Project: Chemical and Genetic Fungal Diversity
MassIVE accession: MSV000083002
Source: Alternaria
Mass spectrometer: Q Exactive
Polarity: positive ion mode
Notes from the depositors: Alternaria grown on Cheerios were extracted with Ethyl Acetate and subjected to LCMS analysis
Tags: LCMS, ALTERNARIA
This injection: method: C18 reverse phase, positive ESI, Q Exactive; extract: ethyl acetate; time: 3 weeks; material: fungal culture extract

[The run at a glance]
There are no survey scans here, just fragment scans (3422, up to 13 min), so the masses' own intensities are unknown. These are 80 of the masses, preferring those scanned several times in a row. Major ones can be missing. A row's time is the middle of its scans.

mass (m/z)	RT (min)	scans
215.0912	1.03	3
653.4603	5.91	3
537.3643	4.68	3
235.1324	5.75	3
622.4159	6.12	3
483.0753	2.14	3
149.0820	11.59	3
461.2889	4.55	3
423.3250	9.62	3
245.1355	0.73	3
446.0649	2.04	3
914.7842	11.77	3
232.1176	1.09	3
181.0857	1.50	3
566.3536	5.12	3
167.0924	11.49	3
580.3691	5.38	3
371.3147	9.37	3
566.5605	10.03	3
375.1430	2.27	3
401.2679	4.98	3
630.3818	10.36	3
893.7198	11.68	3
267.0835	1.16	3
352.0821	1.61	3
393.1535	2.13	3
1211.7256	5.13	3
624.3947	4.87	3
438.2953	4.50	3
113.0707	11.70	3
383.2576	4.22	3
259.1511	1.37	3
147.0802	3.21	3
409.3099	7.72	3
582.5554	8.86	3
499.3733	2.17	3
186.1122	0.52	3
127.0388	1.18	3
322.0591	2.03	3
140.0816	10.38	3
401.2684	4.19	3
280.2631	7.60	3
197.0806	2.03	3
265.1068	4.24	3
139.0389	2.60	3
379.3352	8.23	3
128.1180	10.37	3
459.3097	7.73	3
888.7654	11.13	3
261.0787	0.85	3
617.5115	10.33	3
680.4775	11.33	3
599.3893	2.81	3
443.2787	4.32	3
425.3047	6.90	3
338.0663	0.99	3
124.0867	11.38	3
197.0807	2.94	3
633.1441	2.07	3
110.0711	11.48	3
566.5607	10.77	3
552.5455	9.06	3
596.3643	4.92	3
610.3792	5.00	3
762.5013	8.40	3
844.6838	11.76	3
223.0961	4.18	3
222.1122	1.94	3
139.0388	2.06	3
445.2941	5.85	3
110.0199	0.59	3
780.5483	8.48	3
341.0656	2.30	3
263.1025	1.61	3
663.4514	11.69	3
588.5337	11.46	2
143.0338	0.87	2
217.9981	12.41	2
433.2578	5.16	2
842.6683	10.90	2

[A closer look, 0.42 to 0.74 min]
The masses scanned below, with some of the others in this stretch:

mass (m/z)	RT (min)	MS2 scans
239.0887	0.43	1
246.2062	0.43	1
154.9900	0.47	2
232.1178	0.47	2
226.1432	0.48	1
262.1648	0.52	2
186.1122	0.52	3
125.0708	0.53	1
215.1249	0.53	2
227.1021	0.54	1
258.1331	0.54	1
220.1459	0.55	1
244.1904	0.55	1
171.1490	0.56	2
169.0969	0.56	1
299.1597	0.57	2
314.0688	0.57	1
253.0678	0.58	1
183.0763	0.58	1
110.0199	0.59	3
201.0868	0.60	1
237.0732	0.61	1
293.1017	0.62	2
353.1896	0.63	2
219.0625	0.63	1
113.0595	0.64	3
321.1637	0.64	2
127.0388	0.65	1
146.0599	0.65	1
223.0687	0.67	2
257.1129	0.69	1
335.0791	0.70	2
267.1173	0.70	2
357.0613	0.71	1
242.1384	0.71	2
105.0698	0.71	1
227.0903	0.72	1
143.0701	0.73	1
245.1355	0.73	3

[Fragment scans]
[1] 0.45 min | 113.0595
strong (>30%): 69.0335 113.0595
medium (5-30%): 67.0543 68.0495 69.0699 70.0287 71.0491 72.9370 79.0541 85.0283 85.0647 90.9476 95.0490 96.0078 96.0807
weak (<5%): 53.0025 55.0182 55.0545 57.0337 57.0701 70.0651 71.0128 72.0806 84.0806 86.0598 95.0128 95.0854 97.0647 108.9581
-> The ion is C6H9O2+. (p = 1.00).
Fragment ions:
- 53.0025 C3HO+
- 57.0337 C3H5O+
- 57.0701 C4H9+
- 67.0543 C5H7+
- 69.0335 C4H5O+
- 69.0699 C5H9+
- 71.0491 C4H7O+
- 85.0283 C4H5O2+
- 85.0647 C5H9O+
- 95.0490 C6H7O+
- 113.0595 C6H9O2+ precursor
Candidates for C6H10O3 [M+H-H2O]+, with the chance of each:
- (Hydroxyethyl)methacrylate, C=C(C)C(=O)OCCO (0.14)
- other (0.86)

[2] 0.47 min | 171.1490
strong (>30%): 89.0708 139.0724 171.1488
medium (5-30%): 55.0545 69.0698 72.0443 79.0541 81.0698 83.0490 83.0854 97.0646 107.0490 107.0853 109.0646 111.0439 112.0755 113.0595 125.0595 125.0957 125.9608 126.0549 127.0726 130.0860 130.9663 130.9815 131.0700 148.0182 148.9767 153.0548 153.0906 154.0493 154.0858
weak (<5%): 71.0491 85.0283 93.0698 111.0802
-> The ion is C9H19N2O+. A better scan would help confirm this.

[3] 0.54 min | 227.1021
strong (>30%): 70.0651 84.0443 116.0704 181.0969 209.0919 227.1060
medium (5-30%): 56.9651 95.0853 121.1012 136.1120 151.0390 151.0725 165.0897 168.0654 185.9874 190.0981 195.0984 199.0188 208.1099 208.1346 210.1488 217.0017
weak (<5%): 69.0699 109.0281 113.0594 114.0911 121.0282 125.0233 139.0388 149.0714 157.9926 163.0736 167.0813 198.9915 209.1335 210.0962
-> C10H15N2O4+; most likely C10H14N2O4 as [M+H]+. No structure assigned. (p = 0.88).
Fragment ions:
- 69.0699 C5H9+
- 70.0651 C4H8N+
- 84.0443 C4H6NO+
- 95.0853 C7H11+
- 114.0911 C6H12NO+
- 116.0704 C5H10NO2+
- 121.1012 C9H13+
- 125.0233 C6H5O3+
- 136.1120 C9H14N+
- 139.0388 C7H7O3+
- 149.0714 C8H9N2O+
- 151.0390 C8H7O3+
- 168.0654 C8H10NO3+
- 181.0969 C9H13N2O2+
- 209.0919 C10H13N2O3+
Candidates for C10H14N2O4 [M+H]+, with the chance of each:
- PyroGlu-Pro, O=C1CCC(C(=O)N2CCCC2C(=O)O)N1 (0.10)
- Cyclo(Pro-Glu), O=C(O)CCC1NC(=O)C2CCCN2C1=O (0.04)
- other (0.86)

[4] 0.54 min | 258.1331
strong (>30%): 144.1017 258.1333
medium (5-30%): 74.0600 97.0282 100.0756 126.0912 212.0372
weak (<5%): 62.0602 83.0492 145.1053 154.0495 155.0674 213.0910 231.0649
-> The ion is C12H20NO5+. (p = 0.99).
Fragment ions:
- 74.0600 C3H8NO+
- 97.0282 C5H5O2+
- 100.0756 C5H10NO+
- 126.0912 C7H12NO+
- 144.1017 C7H14NO2+
- 258.1333 C12H20NO5+ precursor

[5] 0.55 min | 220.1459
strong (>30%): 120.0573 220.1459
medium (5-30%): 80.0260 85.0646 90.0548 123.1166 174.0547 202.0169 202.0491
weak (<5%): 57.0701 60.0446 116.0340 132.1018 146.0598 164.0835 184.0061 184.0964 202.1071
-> C11H23ClNO+; most likely C11H22ClNO as [M+H]+. No structure assigned. (p = 0.83).
Fragment ions:
- 80.0260 C2H7ClN+
- 85.0646 C5H9O+
- 120.0573 C5H11ClN+
- 123.1166 C9H15+
- 164.0835 C7H15ClNO+
- 220.1459 C11H23ClNO+ precursor
Candidates for C11H22ClNO [M+H]+, with the chance of each:
- CC1(C)CC(O)CC(C)(C)N1CCCl (in silico) (0.21)
- other (0.79)

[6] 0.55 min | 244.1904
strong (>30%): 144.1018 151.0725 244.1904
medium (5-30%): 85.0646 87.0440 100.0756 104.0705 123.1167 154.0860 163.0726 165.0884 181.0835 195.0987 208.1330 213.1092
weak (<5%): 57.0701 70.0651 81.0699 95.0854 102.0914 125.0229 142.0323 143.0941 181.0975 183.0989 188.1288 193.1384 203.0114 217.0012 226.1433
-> C13H26NO3+; most likely C13H25NO3 as [M+H]+. No structure assigned.

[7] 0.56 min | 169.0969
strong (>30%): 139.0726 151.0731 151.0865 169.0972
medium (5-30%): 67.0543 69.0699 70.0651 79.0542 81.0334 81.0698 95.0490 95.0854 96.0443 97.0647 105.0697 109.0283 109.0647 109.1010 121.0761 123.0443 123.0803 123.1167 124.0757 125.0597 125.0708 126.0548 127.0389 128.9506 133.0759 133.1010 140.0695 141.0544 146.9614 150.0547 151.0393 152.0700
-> The ion is C8H13N2O2+. (p = 0.98).
Fragment ions:
- 67.0543 C5H7+
- 69.0699 C5H9+
- 70.0651 C4H8N+
- 79.0542 C6H7+
- 81.0334 C5H5O+
- 81.0698 C6H9+
- 95.0490 C6H7O+
- 95.0854 C7H11+
- 96.0443 C5H6NO+
- 97.0647 C6H9O+
- 109.0283 C6H5O2+
- 109.0647 C7H9O+
- 121.0761 C7H9N2+
- 123.0443 C7H7O2+
- 124.0757 C7H10NO+
- 125.0597 C7H9O2+
- 125.0708 C6H9N2O+
- 126.0548 C6H8NO2+
- 133.0759 C8H9N2+
- 140.0695 C7H10NO2+
- 151.0865 C8H11N2O+
- 152.0700 C8H10NO2+
- 169.0972 C8H13N2O2+ precursor

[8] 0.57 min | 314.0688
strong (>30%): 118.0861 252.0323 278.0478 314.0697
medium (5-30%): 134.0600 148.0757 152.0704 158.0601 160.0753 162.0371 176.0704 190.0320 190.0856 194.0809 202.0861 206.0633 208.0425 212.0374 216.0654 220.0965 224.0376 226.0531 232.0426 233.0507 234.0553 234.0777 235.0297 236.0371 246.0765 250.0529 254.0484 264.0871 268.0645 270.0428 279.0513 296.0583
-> C13H16NO6S+; most likely C13H15NO6S as [M+H]+. No structure assigned. (p = 0.84).
Fragment ions:
- 118.0861 C5H12NO2+
- 134.0600 C8H8NO+
- 148.0757 C9H10NO+
- 152.0704 C8H10NO2+
- 158.0601 C10H8NO+
- 160.0753 C10H10NO+
- 162.0371 C9H8NS+
- 176.0704 C10H10NO2+
- 190.0320 C10H8NOS+
- 190.0856 C11H12NO2+
- 194.0809 C10H12NO3+
- 202.0861 C12H12NO2+
- 206.0633 C11H12NOS+
- 208.0425 C10H10NO2S+
- 212.0374 C9H10NO3S+
- 216.0654 C12H10NO3+
- 220.0965 C12H14NO3+
- 224.0376 C10H10NO3S+
- 226.0531 C10H12NO3S+
- 232.0426 C12H10NO2S+
- 235.0297 C11H9NO3S+•
- 236.0371 C11H10NO3S+
- 246.0765 C13H12NO4+
- 250.0529 C12H12NO3S+
- 252.0323 C11H10NO4S+
- 254.0484 C11H12NO4S+
- 264.0871 C13H14NO5+
- 270.0428 C11H12NO5S+
- 278.0478 C13H12NO4S+
- 296.0583 C13H14NO5S+
- 314.0697 C13H16NO6S+ precursor

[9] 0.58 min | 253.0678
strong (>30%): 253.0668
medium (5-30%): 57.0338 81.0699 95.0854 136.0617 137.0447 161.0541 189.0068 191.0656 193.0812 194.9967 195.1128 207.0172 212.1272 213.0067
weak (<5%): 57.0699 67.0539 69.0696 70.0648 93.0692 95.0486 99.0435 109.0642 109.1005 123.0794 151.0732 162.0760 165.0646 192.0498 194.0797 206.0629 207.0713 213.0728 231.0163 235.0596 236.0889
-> Fragments with one fitting formula: 162.0760 C6H12NO4+, 136.0617 C5H6N5+, 109.0642 C7H9O+, 99.0435 C5H7O2+, 95.0854 C7H11+, 95.0486 C6H7O+, 93.0692 C7H9+, 81.0699 C6H9+, 70.0648 C4H8N+, 69.0696 C5H9+, 67.0539 C5H7+, 57.0699 C4H9+, 57.0338 C3H5O+. Formula: undetermined. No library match.

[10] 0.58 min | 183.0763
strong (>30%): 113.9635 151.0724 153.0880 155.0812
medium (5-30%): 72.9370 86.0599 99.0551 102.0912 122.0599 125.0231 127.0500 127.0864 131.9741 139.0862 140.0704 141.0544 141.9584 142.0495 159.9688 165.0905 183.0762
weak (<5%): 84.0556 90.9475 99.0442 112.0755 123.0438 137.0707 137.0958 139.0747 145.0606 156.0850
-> Tentatively 4-(3-methyl-2,5-dioxoimidazolidin-1-yl)butanoic acid, CN1CC(=O)N(CCCC(=O)O)C1=O or a related isomer (C8H12N2O4, [M+H-H2O]+).

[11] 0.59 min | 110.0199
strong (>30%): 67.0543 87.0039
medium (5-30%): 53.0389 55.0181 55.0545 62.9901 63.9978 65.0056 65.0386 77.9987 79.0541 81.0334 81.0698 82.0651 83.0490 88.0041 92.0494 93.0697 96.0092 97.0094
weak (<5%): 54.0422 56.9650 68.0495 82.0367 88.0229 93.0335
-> Fragments with one fitting formula: 65.0386 C5H5+, 55.0181 C3H3O+. Formula: undetermined. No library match.

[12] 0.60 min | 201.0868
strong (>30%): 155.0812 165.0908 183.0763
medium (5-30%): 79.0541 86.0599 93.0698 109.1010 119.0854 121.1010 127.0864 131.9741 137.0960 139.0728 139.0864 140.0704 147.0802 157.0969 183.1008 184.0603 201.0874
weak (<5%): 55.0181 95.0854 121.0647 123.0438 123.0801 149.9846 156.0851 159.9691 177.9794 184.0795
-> Appears at about the same time as scan 10, and together they fit one molecule, C8H12N2O4, as [M+H-H2O]+ there and [M+H]+ here. The ion is then C8H13N2O4+.
Fragment ions:
- 79.0541 C6H7+
- 86.0599 C4H8NO+
- 93.0698 C7H9+
- 123.0438 C7H7O2+
- 127.0864 C6H11N2O+
- 139.0864 C7H11N2O+
- 140.0704 C7H10NO2+
- 155.0812 C7H11N2O2+
- 157.0969 C7H13N2O2+
- 183.0763 C8H11N2O3+
- 184.0603 C8H10NO4+
- 201.0874 C8H13N2O4+ precursor

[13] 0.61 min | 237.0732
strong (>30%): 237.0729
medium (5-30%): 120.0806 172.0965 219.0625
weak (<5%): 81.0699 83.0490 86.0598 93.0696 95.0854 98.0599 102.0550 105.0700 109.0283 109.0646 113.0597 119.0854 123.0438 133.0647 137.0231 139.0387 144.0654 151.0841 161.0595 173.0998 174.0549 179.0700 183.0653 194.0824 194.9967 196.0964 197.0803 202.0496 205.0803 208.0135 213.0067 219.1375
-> Neutral losses: H2O to 219.0625. Fragments with one fitting formula: 144.0654 C6H10NO3+, 123.0438 C7H7O2+, 109.0283 C6H5O2+, 102.0550 C4H8NO2+, 98.0599 C5H8NO+. Formula: undetermined. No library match.

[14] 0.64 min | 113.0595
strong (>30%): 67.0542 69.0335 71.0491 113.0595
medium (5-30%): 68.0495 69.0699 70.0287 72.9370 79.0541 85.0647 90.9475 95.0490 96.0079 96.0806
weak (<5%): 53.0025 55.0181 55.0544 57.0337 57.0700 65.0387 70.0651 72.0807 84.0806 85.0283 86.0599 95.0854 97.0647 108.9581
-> The ion is C6H9O2+. (p = 1.00).
Fragment ions:
- 53.0025 C3HO+
- 55.0544 C4H7+
- 57.0337 C3H5O+
- 57.0700 C4H9+
- 65.0387 C5H5+
- 67.0542 C5H7+
- 69.0335 C4H5O+
- 69.0699 C5H9+
- 71.0491 C4H7O+
- 85.0283 C4H5O2+
- 85.0647 C5H9O+
- 95.0490 C6H7O+
- 113.0595 C6H9O2+ precursor
Candidates for C6H10O3 [M+H-H2O]+, with the chance of each:
- (Hydroxyethyl)methacrylate, C=C(C)C(=O)OCCO (0.14)
- other (0.86)

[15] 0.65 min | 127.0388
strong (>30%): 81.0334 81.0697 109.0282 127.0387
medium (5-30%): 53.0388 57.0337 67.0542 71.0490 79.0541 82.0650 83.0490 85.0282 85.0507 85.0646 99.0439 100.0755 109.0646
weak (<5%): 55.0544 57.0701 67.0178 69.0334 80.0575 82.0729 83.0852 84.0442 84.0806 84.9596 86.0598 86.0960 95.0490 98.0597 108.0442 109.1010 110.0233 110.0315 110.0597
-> The ion is C6H7O3+. (p = 1.00).
Fragment ions:
- 53.0388 C4H5+
- 55.0544 C4H7+
- 57.0337 C3H5O+
- 67.0178 C4H3O+
- 69.0334 C4H5O+
- 71.0490 C4H7O+
- 81.0334 C5H5O+
- 83.0490 C5H7O+
- 85.0282 C4H5O2+
- 99.0439 C5H7O2+
- 109.0282 C6H5O2+
- 127.0387 C6H7O3+ precursor

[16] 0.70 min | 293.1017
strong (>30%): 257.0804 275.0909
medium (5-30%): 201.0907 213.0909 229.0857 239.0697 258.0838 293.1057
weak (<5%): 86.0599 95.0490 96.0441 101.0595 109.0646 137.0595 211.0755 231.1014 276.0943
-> Formula C15H16O6, ion [M+H]+. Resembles Altenuene (COc1cc(O)c2c(c1)C1=CC(O)C(O)CC1(C)OC2=O) but not peak for peak; possibly an isomer.
Fragment ions:
- 201.0907 C13H13O2+
- 211.0755 C14H11O2+
- 213.0909 C14H13O2+
- 229.0857 C14H13O3+
- 231.1014 C14H15O3+
- 239.0697 C15H11O3+
- 257.0804 C15H13O4+
- 275.0909 C15H15O5+

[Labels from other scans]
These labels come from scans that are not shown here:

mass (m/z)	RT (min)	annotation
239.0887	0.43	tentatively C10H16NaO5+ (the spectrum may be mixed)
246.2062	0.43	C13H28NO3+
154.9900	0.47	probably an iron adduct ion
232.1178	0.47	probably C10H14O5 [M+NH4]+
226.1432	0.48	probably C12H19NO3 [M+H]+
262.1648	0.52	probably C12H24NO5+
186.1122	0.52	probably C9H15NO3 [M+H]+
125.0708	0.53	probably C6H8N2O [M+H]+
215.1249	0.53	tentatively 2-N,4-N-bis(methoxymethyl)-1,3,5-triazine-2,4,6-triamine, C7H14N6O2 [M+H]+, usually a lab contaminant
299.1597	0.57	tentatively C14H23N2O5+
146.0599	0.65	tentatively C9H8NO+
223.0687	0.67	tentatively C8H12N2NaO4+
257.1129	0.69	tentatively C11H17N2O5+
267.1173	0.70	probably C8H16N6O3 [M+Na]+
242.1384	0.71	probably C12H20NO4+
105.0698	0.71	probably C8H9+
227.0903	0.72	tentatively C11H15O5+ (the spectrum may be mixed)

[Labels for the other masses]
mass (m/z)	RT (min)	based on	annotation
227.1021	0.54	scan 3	probably C10H14N2O4 [M+H]+
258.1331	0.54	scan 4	C12H20NO5+
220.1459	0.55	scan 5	probably C11H22ClNO [M+H]+
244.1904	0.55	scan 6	probably C13H25NO3 [M+H]+
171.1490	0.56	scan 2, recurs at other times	probably C9H19N2O+ (perhaps background, or a peak's tail)
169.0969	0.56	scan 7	C8H13N2O2+
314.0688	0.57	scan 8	probably C13H15NO6S [M+H]+
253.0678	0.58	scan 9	unassigned
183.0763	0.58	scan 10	tentatively 4-(3-methyl-2,5-dioxoimidazolidin-1-yl)butanoic acid or an isomer, C8H12N2O4 [M+H-H2O]+
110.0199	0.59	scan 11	unassigned
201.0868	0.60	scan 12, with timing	probably [M+H]+ of the molecule that gives 183.0763 (C8H12N2O4)
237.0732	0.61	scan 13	unassigned
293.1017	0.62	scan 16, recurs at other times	tentatively Altenuene or an isomer, C15H16O6 [M+H]+ (perhaps background, or a peak's tail)
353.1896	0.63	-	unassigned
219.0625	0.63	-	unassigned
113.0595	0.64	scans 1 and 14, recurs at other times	C6H9O2+ (perhaps background, or a peak's tail)
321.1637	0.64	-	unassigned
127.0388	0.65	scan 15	C6H7O3+
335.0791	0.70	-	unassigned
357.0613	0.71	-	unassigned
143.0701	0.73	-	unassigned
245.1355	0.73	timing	probably [M+H]+ of the molecule that gives 267.1173 (C8H16N6O3)

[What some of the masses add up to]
- At 0.58 min, 2 masses probably come from one molecule, tentatively 4-(3-methyl-2,5-dioxoimidazolidin-1-yl)butanoic acid or an isomer (C8H12N2O4): 183.0763 [M+H-H2O]+ and 201.0868 [M+H]+.
- At 0.70 min, 2 masses probably come from one molecule, C8H16N6O3: 267.1173 [M+Na]+ and 245.1355 [M+H]+.